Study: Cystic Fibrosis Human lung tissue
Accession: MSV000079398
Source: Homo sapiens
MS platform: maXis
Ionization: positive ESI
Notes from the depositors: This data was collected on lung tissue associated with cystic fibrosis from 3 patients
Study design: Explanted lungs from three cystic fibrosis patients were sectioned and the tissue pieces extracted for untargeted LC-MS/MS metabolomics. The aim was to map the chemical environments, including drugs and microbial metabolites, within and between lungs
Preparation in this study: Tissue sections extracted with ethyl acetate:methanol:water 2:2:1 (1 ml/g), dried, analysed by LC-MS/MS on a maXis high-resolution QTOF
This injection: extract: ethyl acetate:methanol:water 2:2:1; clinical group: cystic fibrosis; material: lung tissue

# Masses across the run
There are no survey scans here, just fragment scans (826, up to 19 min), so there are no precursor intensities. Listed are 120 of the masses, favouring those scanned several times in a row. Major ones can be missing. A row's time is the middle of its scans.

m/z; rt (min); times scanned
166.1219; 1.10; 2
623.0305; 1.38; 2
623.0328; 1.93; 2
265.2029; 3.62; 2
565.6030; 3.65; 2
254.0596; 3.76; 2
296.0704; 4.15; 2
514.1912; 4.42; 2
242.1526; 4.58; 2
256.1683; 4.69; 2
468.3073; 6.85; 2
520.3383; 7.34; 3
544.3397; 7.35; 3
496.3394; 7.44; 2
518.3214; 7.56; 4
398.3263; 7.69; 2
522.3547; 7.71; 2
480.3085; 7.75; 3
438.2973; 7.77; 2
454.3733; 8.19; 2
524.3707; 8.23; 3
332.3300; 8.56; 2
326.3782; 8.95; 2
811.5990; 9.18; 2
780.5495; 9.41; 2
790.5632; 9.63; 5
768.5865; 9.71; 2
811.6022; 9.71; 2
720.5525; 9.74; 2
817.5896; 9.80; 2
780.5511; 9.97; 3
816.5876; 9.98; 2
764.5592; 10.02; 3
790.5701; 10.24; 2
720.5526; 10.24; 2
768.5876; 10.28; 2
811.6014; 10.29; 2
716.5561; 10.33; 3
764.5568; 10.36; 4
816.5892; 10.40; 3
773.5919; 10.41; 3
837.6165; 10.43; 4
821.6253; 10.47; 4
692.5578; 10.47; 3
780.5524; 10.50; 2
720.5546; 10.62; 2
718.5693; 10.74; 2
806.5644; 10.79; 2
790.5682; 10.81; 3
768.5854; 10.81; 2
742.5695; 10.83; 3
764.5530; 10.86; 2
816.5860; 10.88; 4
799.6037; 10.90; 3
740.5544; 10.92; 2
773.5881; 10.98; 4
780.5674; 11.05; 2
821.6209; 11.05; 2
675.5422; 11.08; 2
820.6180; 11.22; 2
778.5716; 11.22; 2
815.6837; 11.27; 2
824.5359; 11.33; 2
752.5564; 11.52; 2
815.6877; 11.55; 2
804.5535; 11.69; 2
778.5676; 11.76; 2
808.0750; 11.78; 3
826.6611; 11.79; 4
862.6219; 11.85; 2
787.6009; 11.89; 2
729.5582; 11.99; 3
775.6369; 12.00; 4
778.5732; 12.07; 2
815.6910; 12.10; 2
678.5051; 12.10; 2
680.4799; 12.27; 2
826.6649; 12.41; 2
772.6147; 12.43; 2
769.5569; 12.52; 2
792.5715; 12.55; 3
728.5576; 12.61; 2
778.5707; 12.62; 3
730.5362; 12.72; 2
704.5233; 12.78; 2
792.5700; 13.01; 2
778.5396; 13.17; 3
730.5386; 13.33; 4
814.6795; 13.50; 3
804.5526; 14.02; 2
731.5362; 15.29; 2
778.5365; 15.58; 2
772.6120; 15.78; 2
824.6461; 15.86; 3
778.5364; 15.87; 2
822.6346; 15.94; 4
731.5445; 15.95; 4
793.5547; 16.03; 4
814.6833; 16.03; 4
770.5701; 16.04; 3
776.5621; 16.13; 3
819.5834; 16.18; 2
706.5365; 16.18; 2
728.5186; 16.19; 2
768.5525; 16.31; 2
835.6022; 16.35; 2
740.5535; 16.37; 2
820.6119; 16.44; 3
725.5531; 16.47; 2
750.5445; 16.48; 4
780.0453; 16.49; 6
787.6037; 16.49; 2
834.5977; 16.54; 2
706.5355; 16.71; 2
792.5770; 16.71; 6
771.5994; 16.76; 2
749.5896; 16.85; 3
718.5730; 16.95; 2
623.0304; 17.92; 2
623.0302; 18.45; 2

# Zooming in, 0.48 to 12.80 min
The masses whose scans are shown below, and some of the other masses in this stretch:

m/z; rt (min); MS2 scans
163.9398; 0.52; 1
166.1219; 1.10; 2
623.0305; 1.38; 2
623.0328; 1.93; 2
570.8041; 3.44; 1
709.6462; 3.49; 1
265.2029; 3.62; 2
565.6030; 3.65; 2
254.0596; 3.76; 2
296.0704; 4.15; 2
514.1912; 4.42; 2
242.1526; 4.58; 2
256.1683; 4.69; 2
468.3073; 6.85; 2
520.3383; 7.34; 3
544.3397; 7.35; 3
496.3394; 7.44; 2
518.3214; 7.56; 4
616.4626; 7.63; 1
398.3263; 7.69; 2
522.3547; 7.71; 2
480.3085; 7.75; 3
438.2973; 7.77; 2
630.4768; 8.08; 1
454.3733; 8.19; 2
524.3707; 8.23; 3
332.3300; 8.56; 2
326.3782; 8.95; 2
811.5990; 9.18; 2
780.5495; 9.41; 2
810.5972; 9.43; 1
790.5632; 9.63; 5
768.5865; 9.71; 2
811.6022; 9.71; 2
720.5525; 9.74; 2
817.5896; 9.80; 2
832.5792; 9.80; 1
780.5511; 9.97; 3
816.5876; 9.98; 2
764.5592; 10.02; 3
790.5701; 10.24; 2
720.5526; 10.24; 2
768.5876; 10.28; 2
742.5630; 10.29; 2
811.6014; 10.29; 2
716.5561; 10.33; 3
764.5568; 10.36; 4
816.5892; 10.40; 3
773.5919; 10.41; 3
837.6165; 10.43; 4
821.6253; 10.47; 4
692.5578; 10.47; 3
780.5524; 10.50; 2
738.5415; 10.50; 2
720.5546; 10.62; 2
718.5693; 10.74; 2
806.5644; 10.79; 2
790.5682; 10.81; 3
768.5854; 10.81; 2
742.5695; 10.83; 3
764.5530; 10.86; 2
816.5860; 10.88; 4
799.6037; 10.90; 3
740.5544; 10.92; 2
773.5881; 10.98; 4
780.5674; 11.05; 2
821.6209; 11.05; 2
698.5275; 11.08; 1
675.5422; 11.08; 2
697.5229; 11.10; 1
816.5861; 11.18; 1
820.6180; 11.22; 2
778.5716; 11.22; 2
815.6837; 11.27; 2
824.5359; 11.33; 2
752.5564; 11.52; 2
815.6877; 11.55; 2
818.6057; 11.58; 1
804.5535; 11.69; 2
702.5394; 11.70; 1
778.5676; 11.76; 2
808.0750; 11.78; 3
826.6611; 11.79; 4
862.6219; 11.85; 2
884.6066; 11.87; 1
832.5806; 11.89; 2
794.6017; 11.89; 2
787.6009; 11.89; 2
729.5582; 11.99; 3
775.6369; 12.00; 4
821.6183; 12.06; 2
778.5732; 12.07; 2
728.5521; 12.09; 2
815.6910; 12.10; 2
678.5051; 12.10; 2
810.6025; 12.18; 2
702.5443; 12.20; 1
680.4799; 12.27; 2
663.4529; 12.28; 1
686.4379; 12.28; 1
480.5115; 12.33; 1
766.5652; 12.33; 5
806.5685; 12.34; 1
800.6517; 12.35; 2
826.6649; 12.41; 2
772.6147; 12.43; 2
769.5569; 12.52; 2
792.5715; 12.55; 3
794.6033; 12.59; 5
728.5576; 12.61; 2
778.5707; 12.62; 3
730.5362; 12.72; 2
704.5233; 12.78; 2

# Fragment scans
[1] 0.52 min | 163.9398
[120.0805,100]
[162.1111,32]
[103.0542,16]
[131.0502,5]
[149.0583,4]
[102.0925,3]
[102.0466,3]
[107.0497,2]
Unknown.

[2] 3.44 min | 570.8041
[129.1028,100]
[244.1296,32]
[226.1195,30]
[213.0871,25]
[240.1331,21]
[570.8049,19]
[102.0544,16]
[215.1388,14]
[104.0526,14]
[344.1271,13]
Unassigned.

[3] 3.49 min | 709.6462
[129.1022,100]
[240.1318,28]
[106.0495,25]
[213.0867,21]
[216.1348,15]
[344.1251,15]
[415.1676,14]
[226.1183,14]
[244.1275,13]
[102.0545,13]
Formula candidates: C43H85N2O5+, score 0.12.

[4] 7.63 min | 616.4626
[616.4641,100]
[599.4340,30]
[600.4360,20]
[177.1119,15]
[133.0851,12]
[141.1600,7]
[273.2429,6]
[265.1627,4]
[M+NH4]+ of C30H62O11; a weak lead is CCCCCCCCCCOCCOCCOCCOCCOCCOCCOCCOCCOCCOCCO or something close to it. Likely class: Organooxygen compounds.
Peak assignments: 616.4641: precursor; 599.4340: C30H63O11+ loss of NH3; 273.2429: C16H33O3+; 265.1627: C12H25O6+; 177.1119: C8H17O4+; 133.0851: C6H13O3+

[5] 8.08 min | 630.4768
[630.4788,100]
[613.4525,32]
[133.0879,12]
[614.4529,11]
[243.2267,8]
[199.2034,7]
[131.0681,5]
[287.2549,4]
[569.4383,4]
Ion formula probably C31H68NO11+.
Peak assignments: 630.4788: precursor; 613.4525: C31H65O11+ loss of NH3

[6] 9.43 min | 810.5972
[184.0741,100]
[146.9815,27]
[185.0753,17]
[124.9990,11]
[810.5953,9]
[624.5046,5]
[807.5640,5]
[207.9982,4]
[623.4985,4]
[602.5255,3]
Likely formula C46H84NO8P ([M+H]+, ion C46H85NO8P+). Likely class: Glycerophospholipids.

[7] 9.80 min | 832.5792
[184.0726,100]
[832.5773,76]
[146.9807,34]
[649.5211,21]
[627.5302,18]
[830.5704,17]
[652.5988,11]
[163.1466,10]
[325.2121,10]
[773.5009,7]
Ion formula probably C46H84NNaO8P+. Likely class: Glycerophospholipids.
Peak assignments: 649.5211: C43H69O4+

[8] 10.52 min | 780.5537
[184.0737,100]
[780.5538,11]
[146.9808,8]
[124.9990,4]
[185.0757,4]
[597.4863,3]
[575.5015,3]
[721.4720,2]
Composition C42H80NNaO8P+; not identified further. Likely class: Glycerophospholipids. Another ion of the same compound would help confirm this.

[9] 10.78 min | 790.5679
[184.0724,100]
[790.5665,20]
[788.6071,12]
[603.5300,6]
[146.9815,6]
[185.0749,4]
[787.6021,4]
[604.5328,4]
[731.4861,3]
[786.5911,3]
Composition C44H82NNaO7P+; not identified further. Likely class: Glycerophospholipids. Another ion of the same compound would help confirm this.

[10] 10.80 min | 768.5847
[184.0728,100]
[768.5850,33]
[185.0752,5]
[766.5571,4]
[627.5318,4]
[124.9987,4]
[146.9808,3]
Lipid PC O-36:4 (C44H82NO7P, [M+H]+); chains and positions are not fixed.

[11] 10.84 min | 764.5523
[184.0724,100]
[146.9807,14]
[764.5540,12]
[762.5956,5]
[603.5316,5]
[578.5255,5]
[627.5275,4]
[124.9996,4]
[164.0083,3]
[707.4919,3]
Composition C42H80NNaO7P+; not identified further. Likely class: Glycerophospholipids. Another ion of the same compound would help confirm this.

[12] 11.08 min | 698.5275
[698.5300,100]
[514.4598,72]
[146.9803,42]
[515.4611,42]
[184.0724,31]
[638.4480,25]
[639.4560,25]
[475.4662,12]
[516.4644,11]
Probably SM 32:1;O2, C37H75N2O6P, as [M+Na]+. The selected precursor is its M+1 isotope peak.

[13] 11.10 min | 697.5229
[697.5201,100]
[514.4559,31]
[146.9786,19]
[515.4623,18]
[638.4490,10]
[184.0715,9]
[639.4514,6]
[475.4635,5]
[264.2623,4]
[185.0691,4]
Likely formula C37H75N2O6P ([M+Na]+, ion C37H75N2NaO6P+).
Peak assignments: 697.5201: precursor; 638.4490: C34H66NNaO6P+ loss of C3H9N; 514.4559: C32H61NNaO2+

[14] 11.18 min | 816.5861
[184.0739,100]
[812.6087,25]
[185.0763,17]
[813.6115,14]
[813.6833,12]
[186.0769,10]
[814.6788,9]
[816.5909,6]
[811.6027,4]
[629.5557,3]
Composition C46H84NNaO7P+; not identified further. Another ion of the same compound would help confirm this.

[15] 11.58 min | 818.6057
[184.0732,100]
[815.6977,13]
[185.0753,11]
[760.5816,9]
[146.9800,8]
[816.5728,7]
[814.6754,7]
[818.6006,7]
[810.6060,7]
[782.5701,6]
Likely formula C48H84NO7P ([M+H]+, ion C48H85NO7P+). Likely class: Glycerophospholipids.

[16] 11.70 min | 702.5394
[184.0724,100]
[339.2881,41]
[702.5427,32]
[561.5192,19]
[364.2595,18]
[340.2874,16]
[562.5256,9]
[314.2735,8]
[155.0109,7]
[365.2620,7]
Composition C39H77NO7P+; not identified further.
Peak assignments: 702.5427: precursor; 561.5192: C37H69O3+; 364.2595: C18H39NO4P+; 339.2881: C21H39O3+; 155.0109: C3H8O5P+

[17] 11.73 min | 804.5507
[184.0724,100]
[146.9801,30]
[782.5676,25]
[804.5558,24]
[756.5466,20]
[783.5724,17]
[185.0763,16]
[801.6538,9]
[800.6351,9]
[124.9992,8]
Lipid PC 38:7 (C46H78NO8P, [M+H]+); chains and positions are not fixed.

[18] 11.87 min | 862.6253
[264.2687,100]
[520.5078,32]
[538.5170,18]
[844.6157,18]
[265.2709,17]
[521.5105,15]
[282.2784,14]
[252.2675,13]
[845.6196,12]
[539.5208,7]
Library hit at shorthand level: Hex2Cer 18:1;O2/16:0 | C46H87NO13 | [M+H]+.
Peak assignments: 845.6196: C46H87NO12+•; 844.6157: C46H86NO12+ loss of H2O; 538.5170: C34H68NO3+; 520.5078: C34H66NO2+; 282.2784: C18H36NO+; 264.2687: C18H34N+; 252.2675: C17H34N+

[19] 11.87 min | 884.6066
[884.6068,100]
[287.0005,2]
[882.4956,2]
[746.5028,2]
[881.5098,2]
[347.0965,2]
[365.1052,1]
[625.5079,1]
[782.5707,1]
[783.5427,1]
Elutes with scan 18, and together they fit one molecule, C46H87NO13, as [M+H]+ there and [M+Na]+ here. Tentatively the lipid Hex2Cer 34:1;O2 (C46H87NO13, [M+Na]+).
Peak assignments: 884.6068: precursor; 347.0965: C14H19O10+; 287.0005: C8H8NaO10+

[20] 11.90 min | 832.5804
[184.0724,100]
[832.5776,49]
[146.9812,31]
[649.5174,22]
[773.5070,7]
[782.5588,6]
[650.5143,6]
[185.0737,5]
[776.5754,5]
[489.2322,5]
Ion formula probably C46H84NNaO8P+. Likely class: Glycerophospholipids.
Peak assignments: 773.5070: C43H75NaO8P+ loss of C3H9N

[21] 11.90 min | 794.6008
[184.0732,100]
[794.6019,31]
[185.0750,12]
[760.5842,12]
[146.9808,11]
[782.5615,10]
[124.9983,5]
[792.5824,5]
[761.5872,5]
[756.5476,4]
Probably PC O-38:5, C46H84NO7P, as [M+H]+.

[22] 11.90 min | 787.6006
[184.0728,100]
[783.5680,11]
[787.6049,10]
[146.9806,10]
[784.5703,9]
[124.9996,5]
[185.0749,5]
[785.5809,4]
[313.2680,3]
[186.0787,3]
Ion formula probably C44H85NO8P+. Likely class: Glycerophospholipids. The selected precursor is its M+1 isotope peak.

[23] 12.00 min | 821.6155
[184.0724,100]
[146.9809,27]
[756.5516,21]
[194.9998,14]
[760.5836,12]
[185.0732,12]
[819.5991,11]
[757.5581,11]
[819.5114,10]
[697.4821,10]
Tentatively the lipid SM 42:6;O3 (C47H85N2O7P, [M+H]+).
Peak assignments: 760.5836: C45H81N2O5P+•; 757.5581: C45H78N2O5P+; 756.5516: C45H77N2O5P+•

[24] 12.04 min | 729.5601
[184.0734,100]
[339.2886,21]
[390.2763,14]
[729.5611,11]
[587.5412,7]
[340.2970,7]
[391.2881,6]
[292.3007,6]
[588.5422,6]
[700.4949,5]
Composition C41H79NO7P+; not identified further. The selected precursor is its M+1 isotope peak.

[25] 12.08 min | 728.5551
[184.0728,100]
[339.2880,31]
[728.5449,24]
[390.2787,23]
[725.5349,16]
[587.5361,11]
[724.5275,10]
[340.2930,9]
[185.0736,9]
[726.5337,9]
Composition C41H79NO7P+; not identified further.
Peak assignments: 587.5361: C39H71O3+; 390.2787: C27H36NO+; 339.2880: C21H39O3+

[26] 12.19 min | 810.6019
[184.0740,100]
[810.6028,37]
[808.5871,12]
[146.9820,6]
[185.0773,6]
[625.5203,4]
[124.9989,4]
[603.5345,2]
Composition C46H85NO8P+; not identified further.

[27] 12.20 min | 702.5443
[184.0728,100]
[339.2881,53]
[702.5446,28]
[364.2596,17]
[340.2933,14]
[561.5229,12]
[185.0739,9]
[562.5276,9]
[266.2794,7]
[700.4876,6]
Composition C39H77NO7P+; not identified further.
Peak assignments: 702.5446: precursor; 562.5276: C33H73NO3P+; 561.5229: C37H69O3+; 364.2596: C18H39NO4P+; 339.2881: C21H39O3+

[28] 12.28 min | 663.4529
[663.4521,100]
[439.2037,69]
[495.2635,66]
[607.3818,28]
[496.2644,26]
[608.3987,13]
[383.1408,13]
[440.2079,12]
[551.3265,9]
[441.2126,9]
[M+H]+ of C42H63O4P, probably Tris(2,4-di-tert-butylphenyl)phosphate, CC(C)(C)c1ccc(OP(=O)(Oc2ccc(C(C)(C)C)cc2C(C)(C)C)Oc2ccc(C(C)(C)C)cc2C(C)(C)C)c(C(C)(C)C)c1. Likely class: Organic phosphoric acids and derivatives.
Ranked candidates for C42H63O4P [M+H]+: Tris(2,4-di-tert-butylphenyl)phosphate, CC(C)(C)c1ccc(OP(=O)(Oc2ccc(C(C)(C)C)cc2C(C)(C)C)Oc2ccc(C(C)(C)C)cc2C(C)(C)C)c(C(C)(C)C)c1 (83%); other (17%)
Peak assignments: 663.4521: precursor; 608.3987: C38H57O4P+•; 551.3265: C34H48O4P+; 495.2635: C30H40O4P+; 439.2037: C26H32O4P+; 383.1408: C22H24O4P+

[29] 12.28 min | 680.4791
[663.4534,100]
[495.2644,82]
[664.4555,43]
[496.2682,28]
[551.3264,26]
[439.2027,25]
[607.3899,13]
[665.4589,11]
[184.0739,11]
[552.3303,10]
Comes out with scan 28, and the two masses fit one molecule, C42H63O4P, as [M+H]+ there and [M+NH4]+ here. [M+NH4]+ of C42H63O4P, probably Tris(2,4-di-tert-butylphenyl)phosphate, CC(C)(C)c1ccc(OP(=O)(Oc2ccc(C(C)(C)C)cc2C(C)(C)C)Oc2ccc(C(C)(C)C)cc2C(C)(C)C)c(C(C)(C)C)c1. Likely class: Organic phosphoric acids and derivatives.
Ranked candidates for C42H63O4P [M+NH4]+: Tris(2,4-di-tert-butylphenyl)phosphate, CC(C)(C)c1ccc(OP(=O)(Oc2ccc(C(C)(C)C)cc2C(C)(C)C)Oc2ccc(C(C)(C)C)cc2C(C)(C)C)c(C(C)(C)C)c1 (79%); other (21%)
Peak assignments: 663.4534: C42H64O4P+ loss of NH3; 607.3899: C38H56O4P+ loss of C4H11N; 551.3264: C34H48O4P+; 495.2644: C30H40O4P+; 439.2027: C26H32O4P+

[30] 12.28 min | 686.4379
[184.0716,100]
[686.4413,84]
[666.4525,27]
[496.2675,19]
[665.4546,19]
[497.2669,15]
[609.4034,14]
Ion formula probably C36H65NO9P+.
Peak assignments: 686.4413: precursor; 497.2669: C26H42O7P+; 496.2675: C22H43NO9P+

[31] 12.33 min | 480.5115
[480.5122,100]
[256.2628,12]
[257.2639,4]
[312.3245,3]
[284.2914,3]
Likely formula C32H65NO ([M+H]+, ion C32H66NO+). Likely class: Fatty Acyls.
Ranked candidates for C32H65NO [M+H]+: N-hexadecylhexadecanamide, CCCCCCCCCCCCCCCCNC(=O)CCCCCCCCCCCCCCC (46%); N-tetradecyloctadecanamide, CCCCCCCCCCCCCCCCCC(=O)NCCCCCCCCCCCCCC (5%); N-octadecyltetradecanamide, CCCCCCCCCCCCCCCCCCNC(=O)CCCCCCCCCCCCC (3%); other (46%)
Peak assignments: 480.5122: precursor; 312.3245: C20H42NO+; 256.2628: C16H34NO+

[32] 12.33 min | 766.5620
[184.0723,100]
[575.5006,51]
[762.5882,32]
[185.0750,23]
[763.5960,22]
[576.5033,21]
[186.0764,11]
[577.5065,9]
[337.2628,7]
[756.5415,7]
Ion formula probably C40H81NO10P+. A better scan would help confirm this.
Peak assignments: 575.5006: C37H67O4+

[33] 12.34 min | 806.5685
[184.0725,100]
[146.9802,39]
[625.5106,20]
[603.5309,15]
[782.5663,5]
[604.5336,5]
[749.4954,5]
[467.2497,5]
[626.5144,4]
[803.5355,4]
Likely formula C46H80NO8P ([M+H]+, ion C46H81NO8P+). Likely class: Glycerophospholipids.
Peak assignments: 603.5309: C39H71O4+

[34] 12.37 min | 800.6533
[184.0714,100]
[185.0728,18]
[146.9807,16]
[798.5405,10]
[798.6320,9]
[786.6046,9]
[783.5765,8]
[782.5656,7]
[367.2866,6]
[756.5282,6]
Composition C46H91NO7P+; not identified further. Likely class: Glycerophospholipids. A better scan would help confirm this.

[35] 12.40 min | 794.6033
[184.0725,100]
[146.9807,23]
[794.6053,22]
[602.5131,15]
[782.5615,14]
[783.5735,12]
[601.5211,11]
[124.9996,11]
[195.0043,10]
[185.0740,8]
Probably PC O-38:5, C46H84NO7P, as [M+H]+.
Peak assignments: 794.6053: precursor; 602.5131: C38H68NO4+; 601.5211: C39H69O4+; 195.0043: C5H8O6P+

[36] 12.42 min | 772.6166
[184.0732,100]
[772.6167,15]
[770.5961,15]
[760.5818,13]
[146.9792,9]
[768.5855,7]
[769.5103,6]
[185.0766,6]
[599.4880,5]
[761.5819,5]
Likely formula C44H86NO7P ([M+H]+, ion C44H87NO7P+). A better scan would help confirm this.

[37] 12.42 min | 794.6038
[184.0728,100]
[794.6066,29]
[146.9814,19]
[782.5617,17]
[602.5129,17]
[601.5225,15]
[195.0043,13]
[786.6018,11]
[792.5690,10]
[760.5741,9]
Likely formula C46H84NO7P ([M+H]+, ion C46H85NO7P+). Likely class: Glycerophospholipids.
Peak assignments: 794.6066: precursor; 602.5129: C38H68NO4+; 195.0043: C5H8O6P+

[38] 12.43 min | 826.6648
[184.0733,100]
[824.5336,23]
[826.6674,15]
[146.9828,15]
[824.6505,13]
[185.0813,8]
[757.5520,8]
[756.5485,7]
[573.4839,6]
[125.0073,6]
Likely formula C48H92NO7P ([M+H]+, ion C48H93NO7P+). A better scan would help confirm this.
Peak assignments: 826.6674: precursor; 573.4839: C37H65O4+

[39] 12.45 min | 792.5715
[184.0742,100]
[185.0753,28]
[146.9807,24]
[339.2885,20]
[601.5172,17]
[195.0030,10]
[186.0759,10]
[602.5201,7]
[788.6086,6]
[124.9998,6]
Composition C42H83NO10P+; not identified further. Likely class: Glycerophospholipids. A better scan would help confirm this.
Peak assignments: 601.5172: C39H69O4+; 339.2885: C21H39O3+

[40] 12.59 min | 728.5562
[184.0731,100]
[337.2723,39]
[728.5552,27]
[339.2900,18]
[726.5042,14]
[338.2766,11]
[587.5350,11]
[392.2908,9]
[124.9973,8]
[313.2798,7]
Composition C41H79NO7P+; not identified further.
Peak assignments: 728.5552: precursor; 587.5350: C39H71O3+; 392.2908: C20H43NO4P+; 339.2900: C21H39O3+; 337.2723: C21H37O3+

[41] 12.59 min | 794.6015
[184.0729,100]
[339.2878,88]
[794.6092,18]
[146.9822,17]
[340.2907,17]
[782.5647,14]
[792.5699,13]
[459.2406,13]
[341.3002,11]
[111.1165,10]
Likely formula C46H84NO7P ([M+H]+, ion C46H85NO7P+). Likely class: Glycerophospholipids. A better scan would help confirm this.
Peak assignments: 794.6092: precursor; 339.2878: C21H39O3+; 111.1165: C8H15+

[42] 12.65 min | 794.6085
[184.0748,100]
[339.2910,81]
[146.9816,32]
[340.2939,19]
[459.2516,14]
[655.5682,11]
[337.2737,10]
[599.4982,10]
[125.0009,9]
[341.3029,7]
Likely formula C46H84NO7P ([M+H]+, ion C46H85NO7P+). Likely class: Glycerophospholipids. A better scan would help confirm this.
Peak assignments: 655.5682: C43H75O4+; 599.4982: C39H67O4+; 459.2516: C23H40O7P+; 341.3029: C21H41O3+; 339.2910: C24H37N+•; 337.2737: C21H37O3+

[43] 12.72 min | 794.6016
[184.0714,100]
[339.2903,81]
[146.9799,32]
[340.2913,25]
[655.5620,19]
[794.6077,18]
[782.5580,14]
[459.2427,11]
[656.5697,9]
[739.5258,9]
Composition C46H85NO7P+; not identified further. Likely class: Glycerophospholipids. A better scan would help confirm this.
Peak assignments: 794.6077: precursor; 656.5697: C39H79NO4P+; 655.5620: C43H75O4+; 339.2903: C21H39O3+

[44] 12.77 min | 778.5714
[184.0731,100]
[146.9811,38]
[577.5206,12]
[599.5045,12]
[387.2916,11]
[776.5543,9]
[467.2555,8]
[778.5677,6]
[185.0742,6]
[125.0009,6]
Ion formula probably C43H82NNaO7P+. Another ion of the same compound would help confirm this.
Peak assignments: 778.5677: precursor; 599.5045: C39H67O4+; 387.2916: C28H37N+•

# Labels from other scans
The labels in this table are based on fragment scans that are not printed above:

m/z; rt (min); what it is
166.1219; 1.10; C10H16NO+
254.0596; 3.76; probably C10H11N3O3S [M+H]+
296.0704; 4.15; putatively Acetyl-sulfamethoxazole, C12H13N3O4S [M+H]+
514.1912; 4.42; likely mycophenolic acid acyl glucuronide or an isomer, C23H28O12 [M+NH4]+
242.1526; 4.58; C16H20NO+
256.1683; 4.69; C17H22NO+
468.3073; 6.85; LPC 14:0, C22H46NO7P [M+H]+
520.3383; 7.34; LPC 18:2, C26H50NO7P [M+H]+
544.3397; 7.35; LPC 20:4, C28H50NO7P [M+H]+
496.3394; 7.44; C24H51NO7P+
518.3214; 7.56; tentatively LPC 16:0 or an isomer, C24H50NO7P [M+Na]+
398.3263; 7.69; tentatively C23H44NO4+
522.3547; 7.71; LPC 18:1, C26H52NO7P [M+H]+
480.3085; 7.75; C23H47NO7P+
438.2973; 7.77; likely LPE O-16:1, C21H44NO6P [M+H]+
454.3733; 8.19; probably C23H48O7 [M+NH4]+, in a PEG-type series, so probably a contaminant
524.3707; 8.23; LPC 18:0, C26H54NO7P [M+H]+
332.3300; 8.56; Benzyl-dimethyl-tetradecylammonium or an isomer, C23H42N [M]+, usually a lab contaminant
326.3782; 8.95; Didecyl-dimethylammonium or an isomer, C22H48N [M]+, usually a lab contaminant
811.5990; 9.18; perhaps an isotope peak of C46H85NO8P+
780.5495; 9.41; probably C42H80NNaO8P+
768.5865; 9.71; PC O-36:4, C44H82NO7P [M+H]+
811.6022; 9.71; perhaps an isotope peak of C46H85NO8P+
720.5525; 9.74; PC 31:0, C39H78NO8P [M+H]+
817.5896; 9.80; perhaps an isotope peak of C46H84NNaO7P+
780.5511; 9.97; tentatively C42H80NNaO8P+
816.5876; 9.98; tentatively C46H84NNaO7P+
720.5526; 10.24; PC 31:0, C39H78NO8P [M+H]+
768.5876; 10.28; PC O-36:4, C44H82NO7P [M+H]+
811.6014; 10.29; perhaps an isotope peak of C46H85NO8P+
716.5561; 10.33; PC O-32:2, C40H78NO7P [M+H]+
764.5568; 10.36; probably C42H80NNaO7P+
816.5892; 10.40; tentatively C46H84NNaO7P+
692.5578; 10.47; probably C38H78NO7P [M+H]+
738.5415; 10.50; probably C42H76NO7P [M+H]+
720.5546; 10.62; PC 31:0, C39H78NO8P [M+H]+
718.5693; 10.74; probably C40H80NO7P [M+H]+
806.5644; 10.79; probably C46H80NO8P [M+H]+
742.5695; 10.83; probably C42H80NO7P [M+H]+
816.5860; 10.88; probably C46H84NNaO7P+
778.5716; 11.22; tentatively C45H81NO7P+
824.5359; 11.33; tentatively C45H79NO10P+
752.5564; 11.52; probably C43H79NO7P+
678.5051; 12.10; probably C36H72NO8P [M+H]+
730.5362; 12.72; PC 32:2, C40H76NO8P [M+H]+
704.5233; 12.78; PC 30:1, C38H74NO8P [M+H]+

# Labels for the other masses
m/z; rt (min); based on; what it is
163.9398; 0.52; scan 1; unlabelled
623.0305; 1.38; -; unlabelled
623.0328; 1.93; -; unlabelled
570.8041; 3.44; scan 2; unlabelled
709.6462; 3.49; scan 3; unlabelled
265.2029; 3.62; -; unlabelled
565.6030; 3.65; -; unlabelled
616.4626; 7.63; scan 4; tentatively CCCCCCCCCCOCCOCCOCCOCCOCCOCCOCCOCCOCCOCCO or an isomer, C30H62O11 [M+NH4]+, usually a lab contaminant
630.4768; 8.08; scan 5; tentatively C31H68NO11+, in a PEG-type series, so probably a contaminant
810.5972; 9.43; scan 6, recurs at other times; probably C46H84NO8P [M+H]+ (perhaps background, or a peak's tail)
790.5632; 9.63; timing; probably [M+Na]+ of the molecule that gives 768.5865 (PC O-36:4)
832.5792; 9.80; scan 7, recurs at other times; tentatively C46H84NNaO8P+ (perhaps background, or a peak's tail)
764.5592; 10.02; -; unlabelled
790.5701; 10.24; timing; probably [M+Na]+ of the molecule that gives 768.5876 (PC O-36:4)
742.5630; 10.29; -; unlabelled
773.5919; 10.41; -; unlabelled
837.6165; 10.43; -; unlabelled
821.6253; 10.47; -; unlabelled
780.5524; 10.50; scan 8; probably C42H80NNaO8P+
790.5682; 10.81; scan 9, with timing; probably [M+Na]+ of the molecule that gives 768.5854 (PC O-36:4)
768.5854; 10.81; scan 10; PC O-36:4, C44H82NO7P [M+H]+
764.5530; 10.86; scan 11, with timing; probably [M+Na]+ of the molecule that gives 742.5695 (C42H80NO7P)
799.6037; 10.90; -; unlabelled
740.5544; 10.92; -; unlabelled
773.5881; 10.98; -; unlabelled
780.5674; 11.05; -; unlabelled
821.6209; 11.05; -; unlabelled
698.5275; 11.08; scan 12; perhaps an isotope peak of C37H75N2NaO6P+
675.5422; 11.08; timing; probably [M+H]+ of the molecule that gives 697.5229 (C37H75N2O6P)
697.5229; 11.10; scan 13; probably C37H75N2O6P [M+Na]+
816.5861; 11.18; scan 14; probably C46H84NNaO7P+
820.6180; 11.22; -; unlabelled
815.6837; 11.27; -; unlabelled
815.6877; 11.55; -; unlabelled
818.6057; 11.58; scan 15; probably C48H84NO7P [M+H]+
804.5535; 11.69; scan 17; likely PC 38:7, C46H78NO8P [M+H]+
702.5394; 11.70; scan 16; C39H77NO7P+
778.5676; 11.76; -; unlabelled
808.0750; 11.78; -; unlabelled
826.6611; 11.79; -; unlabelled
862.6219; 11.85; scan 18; putatively Hex2Cer 18:1;O2/16:0, C46H87NO13 [M+H]+
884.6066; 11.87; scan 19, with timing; probably [M+Na]+ of the molecule that gives 862.6219 (putatively Hex2Cer 18:1;O2/16:0)
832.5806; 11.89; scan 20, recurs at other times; tentatively C46H84NNaO8P+ (perhaps background, or a peak's tail)
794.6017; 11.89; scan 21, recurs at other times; likely PC O-38:5, C46H84NO7P [M+H]+ (perhaps background, or a peak's tail)
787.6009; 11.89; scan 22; perhaps an isotope peak of C44H85NO8P+
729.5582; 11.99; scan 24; perhaps an isotope peak of C41H79NO7P+
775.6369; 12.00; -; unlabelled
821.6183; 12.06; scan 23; tentatively SM 42:6;O3, C47H85N2O7P [M+H]+
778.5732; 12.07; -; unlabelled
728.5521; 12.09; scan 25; C41H79NO7P+
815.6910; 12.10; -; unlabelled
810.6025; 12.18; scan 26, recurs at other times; probably C46H85NO8P+ (perhaps background, or a peak's tail)
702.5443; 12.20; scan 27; C39H77NO7P+
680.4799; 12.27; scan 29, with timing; probably [M+NH4]+ of the molecule that gives 663.4529 (likely Tris(2,4-di-tert-butylphenyl)phosphate), usually a lab contaminant
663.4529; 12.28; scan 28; likely Tris(2,4-di-tert-butylphenyl)phosphate, C42H63O4P [M+H]+, usually a lab contaminant
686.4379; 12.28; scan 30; tentatively C36H65NO9P+
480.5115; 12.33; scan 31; probably C32H65NO [M+H]+
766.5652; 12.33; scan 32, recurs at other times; tentatively C40H81NO10P+ (perhaps background, or a peak's tail)
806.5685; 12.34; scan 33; probably C46H80NO8P [M+H]+
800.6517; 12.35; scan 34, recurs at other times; probably C46H91NO7P+ (perhaps background, or a peak's tail)
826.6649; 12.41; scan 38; probably C48H92NO7P [M+H]+
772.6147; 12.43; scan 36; probably C44H86NO7P [M+H]+
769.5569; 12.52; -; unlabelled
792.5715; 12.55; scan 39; probably C42H83NO10P+
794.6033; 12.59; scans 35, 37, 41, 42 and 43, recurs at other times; likely PC O-38:5, C46H84NO7P [M+H]+ (perhaps background, or a peak's tail)
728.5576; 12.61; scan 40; C41H79NO7P+
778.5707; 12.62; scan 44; tentatively C43H82NNaO7P+

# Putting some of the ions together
- At 9.71 min, 2 masses probably come from one molecule, PC O-36:4 (C44H82NO7P): 768.5865 [M+H]+ and 790.5632 [M+Na]+.
- At 10.28 min, 2 masses probably come from one molecule, PC O-36:4 (C44H82NO7P): 768.5876 [M+H]+ and 790.5701 [M+Na]+.
- At 10.81 min, 2 masses probably come from one molecule, PC O-36:4 (C44H82NO7P): 768.5854 [M+H]+ and 790.5682 [M+Na]+.
- At 10.83 min, 2 masses probably come from one molecule, C42H80NO7P: 742.5695 [M+H]+ and 764.5530 [M+Na]+.
- At 11.10 min, 2 masses probably come from one molecule, C37H75N2O6P: 697.5229 [M+Na]+ and 675.5422 [M+H]+.
- At 11.85 min, 2 masses probably come from one molecule, putatively Hex2Cer 18:1;O2/16:0 (C46H87NO13): 862.6219 [M+H]+ and 884.6066 [M+Na]+.
- At 12.28 min, 2 masses probably come from one molecule, likely Tris(2,4-di-tert-butylphenyl)phosphate (C42H63O4P), usually a lab contaminant: 663.4529 [M+H]+ and 680.4799 [M+NH4]+.